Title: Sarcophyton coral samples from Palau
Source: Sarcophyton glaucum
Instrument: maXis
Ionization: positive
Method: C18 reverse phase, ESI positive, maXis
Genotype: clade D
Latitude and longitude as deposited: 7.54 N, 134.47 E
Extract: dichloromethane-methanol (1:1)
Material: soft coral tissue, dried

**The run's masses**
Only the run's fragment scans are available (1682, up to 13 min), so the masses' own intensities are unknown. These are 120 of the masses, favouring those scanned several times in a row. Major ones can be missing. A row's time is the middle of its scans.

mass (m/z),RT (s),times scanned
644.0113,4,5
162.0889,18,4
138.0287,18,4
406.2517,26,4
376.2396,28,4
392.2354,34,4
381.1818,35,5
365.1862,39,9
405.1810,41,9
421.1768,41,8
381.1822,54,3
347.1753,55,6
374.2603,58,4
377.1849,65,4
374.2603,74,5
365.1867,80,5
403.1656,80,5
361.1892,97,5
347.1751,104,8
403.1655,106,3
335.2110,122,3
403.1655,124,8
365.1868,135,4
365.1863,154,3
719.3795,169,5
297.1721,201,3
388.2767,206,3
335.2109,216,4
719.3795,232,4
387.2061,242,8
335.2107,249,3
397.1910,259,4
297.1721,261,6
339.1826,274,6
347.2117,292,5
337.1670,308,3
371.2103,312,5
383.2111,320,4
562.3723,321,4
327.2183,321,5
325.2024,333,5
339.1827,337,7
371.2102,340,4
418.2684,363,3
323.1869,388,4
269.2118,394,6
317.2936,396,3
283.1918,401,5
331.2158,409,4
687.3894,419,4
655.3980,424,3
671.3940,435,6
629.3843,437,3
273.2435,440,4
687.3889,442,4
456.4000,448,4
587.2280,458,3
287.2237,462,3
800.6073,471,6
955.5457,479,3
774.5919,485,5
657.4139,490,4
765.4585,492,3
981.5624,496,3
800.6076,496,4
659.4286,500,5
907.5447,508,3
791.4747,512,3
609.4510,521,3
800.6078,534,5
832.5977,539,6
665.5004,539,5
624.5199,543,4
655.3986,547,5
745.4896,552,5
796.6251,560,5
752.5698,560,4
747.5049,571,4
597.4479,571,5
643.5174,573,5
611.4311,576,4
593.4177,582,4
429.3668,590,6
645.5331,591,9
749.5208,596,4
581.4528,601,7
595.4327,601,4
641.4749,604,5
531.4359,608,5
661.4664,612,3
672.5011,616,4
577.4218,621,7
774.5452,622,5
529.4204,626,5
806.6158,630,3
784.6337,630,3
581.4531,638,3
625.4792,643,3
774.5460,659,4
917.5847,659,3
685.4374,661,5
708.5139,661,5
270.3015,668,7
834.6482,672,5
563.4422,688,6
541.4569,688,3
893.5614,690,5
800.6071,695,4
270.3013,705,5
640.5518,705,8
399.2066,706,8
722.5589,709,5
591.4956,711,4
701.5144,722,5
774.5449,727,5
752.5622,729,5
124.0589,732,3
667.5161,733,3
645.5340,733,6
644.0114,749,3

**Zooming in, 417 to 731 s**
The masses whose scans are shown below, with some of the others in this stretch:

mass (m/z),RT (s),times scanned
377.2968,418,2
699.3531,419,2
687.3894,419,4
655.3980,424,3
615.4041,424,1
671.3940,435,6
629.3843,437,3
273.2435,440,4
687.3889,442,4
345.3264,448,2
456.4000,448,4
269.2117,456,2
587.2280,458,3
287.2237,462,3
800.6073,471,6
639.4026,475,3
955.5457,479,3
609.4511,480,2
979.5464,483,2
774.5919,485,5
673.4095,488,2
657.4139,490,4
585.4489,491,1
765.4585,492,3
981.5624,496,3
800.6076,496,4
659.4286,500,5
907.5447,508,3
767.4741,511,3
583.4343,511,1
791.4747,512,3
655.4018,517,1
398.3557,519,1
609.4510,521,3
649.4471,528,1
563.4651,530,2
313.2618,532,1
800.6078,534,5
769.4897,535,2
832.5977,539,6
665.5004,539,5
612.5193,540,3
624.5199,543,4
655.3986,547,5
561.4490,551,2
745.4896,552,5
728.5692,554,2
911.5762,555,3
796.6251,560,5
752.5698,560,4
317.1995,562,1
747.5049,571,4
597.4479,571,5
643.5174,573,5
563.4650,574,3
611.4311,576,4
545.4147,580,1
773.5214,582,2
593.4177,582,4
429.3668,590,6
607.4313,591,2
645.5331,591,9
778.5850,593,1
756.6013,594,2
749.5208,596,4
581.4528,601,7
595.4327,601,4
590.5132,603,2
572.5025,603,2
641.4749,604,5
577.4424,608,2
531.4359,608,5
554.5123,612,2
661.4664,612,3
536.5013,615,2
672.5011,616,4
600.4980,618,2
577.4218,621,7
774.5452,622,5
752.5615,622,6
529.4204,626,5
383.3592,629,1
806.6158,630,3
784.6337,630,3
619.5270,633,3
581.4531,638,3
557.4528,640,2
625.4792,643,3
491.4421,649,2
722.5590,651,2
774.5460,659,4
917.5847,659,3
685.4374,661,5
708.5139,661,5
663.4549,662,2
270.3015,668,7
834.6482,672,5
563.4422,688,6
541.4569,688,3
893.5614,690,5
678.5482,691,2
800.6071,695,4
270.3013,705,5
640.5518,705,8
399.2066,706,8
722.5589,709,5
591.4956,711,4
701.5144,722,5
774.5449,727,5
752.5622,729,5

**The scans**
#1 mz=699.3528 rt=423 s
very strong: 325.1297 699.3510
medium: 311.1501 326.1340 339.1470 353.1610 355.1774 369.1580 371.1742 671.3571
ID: Losses from the precursor: CO to 671.3571. No confident formula. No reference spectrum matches.

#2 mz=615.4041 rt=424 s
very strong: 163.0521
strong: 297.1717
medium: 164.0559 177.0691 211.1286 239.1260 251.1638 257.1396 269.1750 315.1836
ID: No confident formula. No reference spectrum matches.

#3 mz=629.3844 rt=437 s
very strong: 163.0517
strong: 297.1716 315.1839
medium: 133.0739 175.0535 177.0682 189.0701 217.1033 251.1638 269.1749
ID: No confident formula. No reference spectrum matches.

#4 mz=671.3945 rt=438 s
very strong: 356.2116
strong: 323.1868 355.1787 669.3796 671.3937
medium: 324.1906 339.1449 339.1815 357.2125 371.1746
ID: Ranked ion formulas (unconfirmed): C34H59N2O9S+, score 0.09. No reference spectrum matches.

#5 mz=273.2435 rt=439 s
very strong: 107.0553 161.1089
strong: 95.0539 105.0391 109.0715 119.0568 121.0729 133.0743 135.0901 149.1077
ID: No confident formula. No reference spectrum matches.

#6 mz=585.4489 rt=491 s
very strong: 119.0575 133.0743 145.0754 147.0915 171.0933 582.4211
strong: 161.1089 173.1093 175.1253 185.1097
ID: No confident formula. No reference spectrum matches.

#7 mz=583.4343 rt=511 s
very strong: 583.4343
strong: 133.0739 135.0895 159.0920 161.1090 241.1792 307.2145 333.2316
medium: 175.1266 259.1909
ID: No confident formula. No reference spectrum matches.

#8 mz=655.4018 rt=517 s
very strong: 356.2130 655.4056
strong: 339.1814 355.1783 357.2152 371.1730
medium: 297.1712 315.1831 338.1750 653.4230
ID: No confident formula. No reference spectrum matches.

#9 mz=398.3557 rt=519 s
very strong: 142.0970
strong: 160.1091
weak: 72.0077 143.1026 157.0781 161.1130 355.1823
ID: Low-mass fragments fit 142.0970 C6H12N3O+, 72.0077 C2H2NO2+. No confident formula. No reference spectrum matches.

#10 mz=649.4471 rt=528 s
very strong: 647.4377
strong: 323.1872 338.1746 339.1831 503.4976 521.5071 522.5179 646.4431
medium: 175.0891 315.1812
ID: No confident formula. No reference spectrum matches.

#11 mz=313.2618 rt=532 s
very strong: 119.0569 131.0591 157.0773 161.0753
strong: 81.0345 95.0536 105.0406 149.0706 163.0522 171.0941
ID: No confident formula. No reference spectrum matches.

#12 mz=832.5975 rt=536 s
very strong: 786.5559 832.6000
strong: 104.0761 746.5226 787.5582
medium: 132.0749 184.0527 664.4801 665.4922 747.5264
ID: Losses from the precursor: C2H6O to 786.5559. No confident formula. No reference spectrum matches.

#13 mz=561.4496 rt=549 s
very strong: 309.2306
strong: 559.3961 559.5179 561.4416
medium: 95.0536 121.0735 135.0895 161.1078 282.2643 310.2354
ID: Low-mass fragments fit 161.1078 C10H13N2+. No confident formula. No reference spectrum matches.

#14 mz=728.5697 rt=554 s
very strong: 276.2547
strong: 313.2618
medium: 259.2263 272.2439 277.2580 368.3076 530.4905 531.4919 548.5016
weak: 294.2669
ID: Best ion formula, uncertain: C41H78NO9+. This scan alone may not settle the call.

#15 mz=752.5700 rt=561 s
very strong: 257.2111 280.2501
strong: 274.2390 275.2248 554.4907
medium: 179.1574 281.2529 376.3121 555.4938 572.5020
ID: No confident formula. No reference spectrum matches.

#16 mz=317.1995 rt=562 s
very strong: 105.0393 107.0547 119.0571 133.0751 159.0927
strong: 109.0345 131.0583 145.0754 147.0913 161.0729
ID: No confident formula. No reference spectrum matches.

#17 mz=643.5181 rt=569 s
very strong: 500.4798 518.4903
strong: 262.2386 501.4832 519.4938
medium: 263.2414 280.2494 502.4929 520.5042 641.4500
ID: Best ion formula, uncertain: C36H72N2O5P+. This ion alone may not settle the call.

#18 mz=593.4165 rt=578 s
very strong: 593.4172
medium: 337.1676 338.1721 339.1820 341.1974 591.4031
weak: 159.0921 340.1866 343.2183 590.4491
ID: No confident formula. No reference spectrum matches.

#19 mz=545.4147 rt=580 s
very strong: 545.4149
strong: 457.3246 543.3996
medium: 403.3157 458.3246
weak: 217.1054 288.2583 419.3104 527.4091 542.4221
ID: Ranked ion formulas (unconfirmed): C33H57N2O2S+, score 0.59. If right, neutral C33H56N2O2S, [M+H]+. Assuming C33H57N2O2S+: fragment formulas: 457.3246 C28H45N2OS+, 419.3104 C25H43N2OS+, 403.3157 C25H43N2S+, 217.1054 C14H17S+. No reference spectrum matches.

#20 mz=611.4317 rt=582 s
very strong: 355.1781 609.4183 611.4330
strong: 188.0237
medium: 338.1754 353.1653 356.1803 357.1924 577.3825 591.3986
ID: No confident formula. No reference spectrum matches.

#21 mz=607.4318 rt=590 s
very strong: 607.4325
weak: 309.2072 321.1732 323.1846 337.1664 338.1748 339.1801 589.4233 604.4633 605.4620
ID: No confident formula. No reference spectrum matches.

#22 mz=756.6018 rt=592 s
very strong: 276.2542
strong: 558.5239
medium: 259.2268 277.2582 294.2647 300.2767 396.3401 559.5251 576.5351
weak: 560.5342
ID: Best ion formula, uncertain: C43H82NO9+. This scan alone may not settle the call. Estimated probability 0.73.
Assigned peaks: 259.2268: C15H31O3+; 276.2542: C15H34NO3+; 396.3401: C28H44O+•; 558.5239: C37H68NO2+; 576.5351: C37H70NO3+

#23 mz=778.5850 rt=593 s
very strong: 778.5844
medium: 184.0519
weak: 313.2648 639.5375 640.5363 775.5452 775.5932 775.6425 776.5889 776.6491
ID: Best ion formula, uncertain: C43H81NNaO9+. This ion alone may not settle the call.

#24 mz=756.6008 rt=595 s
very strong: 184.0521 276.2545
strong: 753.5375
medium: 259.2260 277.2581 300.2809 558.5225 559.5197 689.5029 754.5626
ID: Best ion formula, uncertain: C43H82NO9+.

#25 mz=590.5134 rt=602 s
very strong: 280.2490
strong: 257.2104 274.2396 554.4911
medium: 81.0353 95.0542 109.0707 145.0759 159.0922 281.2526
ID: Losses from the precursor: 2 H2O to 554.4911. No confident formula. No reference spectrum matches.

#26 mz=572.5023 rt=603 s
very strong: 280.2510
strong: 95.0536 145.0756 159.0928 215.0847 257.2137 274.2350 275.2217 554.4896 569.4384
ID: Losses from the precursor: H2O to 554.4896. No confident formula. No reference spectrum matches.

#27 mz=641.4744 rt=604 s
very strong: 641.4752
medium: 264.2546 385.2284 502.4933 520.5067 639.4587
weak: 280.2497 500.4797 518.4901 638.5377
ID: No confident formula. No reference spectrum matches.

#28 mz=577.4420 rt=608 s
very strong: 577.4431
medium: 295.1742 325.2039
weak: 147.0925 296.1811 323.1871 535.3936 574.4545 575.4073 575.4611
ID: Losses from the precursor: C3H6 to 535.3936. No confident formula. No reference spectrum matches.

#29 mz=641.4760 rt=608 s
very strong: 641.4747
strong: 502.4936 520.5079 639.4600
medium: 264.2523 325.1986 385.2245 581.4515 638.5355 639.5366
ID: No confident formula. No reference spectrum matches.

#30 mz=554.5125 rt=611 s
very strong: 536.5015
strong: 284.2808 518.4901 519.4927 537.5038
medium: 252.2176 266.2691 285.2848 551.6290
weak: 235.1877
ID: Losses from the precursor: H2O to 536.5015, 2 H2O to 518.4901. No confident formula. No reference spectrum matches.

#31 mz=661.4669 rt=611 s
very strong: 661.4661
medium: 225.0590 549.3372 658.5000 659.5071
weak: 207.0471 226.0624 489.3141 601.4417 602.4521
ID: Best ion formula, uncertain: C37H66NaO8+.

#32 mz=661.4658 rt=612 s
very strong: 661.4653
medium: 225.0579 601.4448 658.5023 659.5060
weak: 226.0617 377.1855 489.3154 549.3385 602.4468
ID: Best ion formula, uncertain: C37H66NaO8+.

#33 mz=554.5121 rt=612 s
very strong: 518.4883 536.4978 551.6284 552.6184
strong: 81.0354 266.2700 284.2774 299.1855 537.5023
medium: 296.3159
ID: No confident formula. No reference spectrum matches.

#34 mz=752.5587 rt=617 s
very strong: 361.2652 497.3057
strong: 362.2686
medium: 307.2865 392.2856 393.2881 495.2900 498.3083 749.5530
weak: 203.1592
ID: Tentatively the lipid PE O-38:5 (C43H78NO7P, [M+H]+). This scan alone may not settle the call. Estimated probability 0.53.

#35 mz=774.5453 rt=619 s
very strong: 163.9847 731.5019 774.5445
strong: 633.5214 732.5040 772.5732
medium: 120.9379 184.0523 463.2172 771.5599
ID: Elutes with scan 34, and the two masses fit one molecule, C43H78NO7P, as [M+H]+ there and [M+Na]+ here. That would make the ion C43H78NNaO7P+.

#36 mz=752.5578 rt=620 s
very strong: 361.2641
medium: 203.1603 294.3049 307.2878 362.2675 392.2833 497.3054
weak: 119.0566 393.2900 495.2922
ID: Tentatively the lipid PE O-38:5 (C43H78NO7P, [M+H]+). This scan alone may not settle the call. Estimated probability 0.54.

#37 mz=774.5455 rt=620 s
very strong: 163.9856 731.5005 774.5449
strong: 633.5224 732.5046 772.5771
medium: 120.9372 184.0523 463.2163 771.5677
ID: Elutes with scan 34, and together they fit one molecule, C43H78NO7P, as [M+H]+ there and [M+Na]+ here. That would make the ion C43H78NNaO7P+.

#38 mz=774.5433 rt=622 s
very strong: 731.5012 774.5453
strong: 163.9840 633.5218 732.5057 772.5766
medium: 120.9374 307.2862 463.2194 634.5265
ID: Appears at about the same time as scan 34, and the two masses fit one molecule, C43H78NO7P, as [M+H]+ there and [M+Na]+ here. Tentatively the lipid PE O-38:5 (C43H78NO7P, [M+Na]+). This ion alone may not settle the call. Estimated probability 0.53.
Assigned peaks: 731.5012: C41H73NaO7P+; 774.5453: precursor

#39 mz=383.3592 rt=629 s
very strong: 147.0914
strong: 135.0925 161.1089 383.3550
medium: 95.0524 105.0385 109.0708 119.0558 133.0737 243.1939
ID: No confident formula. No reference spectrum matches.

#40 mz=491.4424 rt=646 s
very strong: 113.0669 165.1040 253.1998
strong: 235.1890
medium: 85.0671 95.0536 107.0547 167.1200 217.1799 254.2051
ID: No confident formula. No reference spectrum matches.

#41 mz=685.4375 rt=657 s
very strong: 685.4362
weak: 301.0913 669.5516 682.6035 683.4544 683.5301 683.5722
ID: Ion formula C42H63NaO4P+; adduct and structure open. This ion alone may not settle the call.

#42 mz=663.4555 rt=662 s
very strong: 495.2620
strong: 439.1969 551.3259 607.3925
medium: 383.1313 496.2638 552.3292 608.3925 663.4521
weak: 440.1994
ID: Ion formula C42H64O4P+; adduct and structure open. This scan alone may not settle the call.

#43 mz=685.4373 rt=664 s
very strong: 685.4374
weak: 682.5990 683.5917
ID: Ion formula C42H63NaO4P+; adduct and structure open. This ion alone may not settle the call.

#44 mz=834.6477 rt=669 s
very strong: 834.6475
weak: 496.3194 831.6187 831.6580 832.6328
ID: Best ion formula, uncertain: C47H89NNaO9+. This ion alone may not settle the call.

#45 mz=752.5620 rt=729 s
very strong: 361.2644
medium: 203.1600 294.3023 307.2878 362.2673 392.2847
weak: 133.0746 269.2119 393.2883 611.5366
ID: Tentatively the lipid PE O-38:5 (C43H78NO7P, [M+H]+). This scan alone may not settle the call. Estimated probability 0.67.
Assigned peaks: 269.2119: C16H29O3+

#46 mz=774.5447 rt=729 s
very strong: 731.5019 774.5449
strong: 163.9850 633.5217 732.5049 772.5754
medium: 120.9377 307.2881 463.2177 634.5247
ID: Appears at about the same time as scan 45, and together they fit one molecule, C43H78NO7P, as [M+H]+ there and [M+Na]+ here. So this ion is probably C43H78NNaO7P+.

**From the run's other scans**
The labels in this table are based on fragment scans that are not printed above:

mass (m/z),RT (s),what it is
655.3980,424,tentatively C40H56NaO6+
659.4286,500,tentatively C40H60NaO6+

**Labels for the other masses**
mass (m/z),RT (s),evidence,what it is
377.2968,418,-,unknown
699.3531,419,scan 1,unknown
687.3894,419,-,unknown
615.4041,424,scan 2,unknown
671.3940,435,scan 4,unknown
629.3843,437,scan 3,unknown
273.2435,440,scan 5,unknown
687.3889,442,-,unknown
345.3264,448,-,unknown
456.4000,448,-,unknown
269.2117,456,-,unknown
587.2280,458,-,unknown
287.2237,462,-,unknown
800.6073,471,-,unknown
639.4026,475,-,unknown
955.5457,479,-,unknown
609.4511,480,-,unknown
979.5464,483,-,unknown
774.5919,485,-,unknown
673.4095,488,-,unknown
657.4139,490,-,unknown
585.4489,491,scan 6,unknown
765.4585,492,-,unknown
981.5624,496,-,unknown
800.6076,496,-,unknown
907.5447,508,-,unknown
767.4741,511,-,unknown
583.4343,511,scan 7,unknown
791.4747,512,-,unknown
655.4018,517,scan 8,unknown
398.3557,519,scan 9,unknown
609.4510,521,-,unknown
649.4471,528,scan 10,unknown
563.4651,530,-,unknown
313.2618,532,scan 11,unknown
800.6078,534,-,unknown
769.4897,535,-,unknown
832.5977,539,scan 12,unknown
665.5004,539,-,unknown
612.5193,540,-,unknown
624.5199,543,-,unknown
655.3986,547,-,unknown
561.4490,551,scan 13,unknown
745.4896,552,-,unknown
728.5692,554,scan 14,tentatively C41H78NO9+
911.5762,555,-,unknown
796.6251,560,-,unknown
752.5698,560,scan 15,unknown
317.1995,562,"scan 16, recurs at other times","unknown (perhaps background, or a peak's tail)"
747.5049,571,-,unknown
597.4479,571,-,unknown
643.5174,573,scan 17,tentatively C36H72N2O5P+
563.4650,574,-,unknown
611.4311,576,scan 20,unknown
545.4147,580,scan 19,unknown
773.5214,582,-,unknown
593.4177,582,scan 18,unknown
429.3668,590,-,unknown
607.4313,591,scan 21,unknown
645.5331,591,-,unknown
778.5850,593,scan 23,tentatively C43H81NNaO9+
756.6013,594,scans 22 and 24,tentatively C43H82NO9+
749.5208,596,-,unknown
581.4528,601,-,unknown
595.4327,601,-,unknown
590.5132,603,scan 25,unknown
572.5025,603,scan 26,unknown
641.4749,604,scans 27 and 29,unknown
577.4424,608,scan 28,unknown
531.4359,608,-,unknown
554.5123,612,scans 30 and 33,unknown
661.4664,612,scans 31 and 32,tentatively C37H66NaO8+
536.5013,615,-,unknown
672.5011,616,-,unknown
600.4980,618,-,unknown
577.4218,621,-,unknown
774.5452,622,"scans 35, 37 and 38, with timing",probably [M+Na]+ of the molecule that gives 752.5615 (tentatively PE O-38:5)
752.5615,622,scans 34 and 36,"tentatively PE O-38:5, C43H78NO7P [M+H]+"
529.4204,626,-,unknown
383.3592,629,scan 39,unknown
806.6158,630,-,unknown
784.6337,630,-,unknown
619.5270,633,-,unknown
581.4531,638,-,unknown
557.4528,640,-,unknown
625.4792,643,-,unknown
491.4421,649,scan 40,unknown
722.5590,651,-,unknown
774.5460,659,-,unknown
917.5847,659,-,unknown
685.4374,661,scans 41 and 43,probably C42H63NaO4P+
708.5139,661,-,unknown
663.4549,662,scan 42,probably C42H64O4P+
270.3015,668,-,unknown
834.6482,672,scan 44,tentatively C47H89NNaO9+
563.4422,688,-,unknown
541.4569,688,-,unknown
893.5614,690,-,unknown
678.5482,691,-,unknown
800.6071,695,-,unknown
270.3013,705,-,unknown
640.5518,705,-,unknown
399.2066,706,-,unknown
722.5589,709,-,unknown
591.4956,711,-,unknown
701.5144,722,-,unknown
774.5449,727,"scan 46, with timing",probably [M+Na]+ of the molecule that gives 752.5622 (tentatively PE O-38:5)
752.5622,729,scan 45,"tentatively PE O-38:5, C43H78NO7P [M+H]+"

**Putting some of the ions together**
- At 622 s, 2 masses probably come from one molecule, tentatively PE O-38:5 (C43H78NO7P): 752.5615 [M+H]+ and 774.5452 [M+Na]+.
- At 729 s, 2 masses probably come from one molecule, tentatively PE O-38:5 (C43H78NO7P): 752.5622 [M+H]+ and 774.5449 [M+Na]+.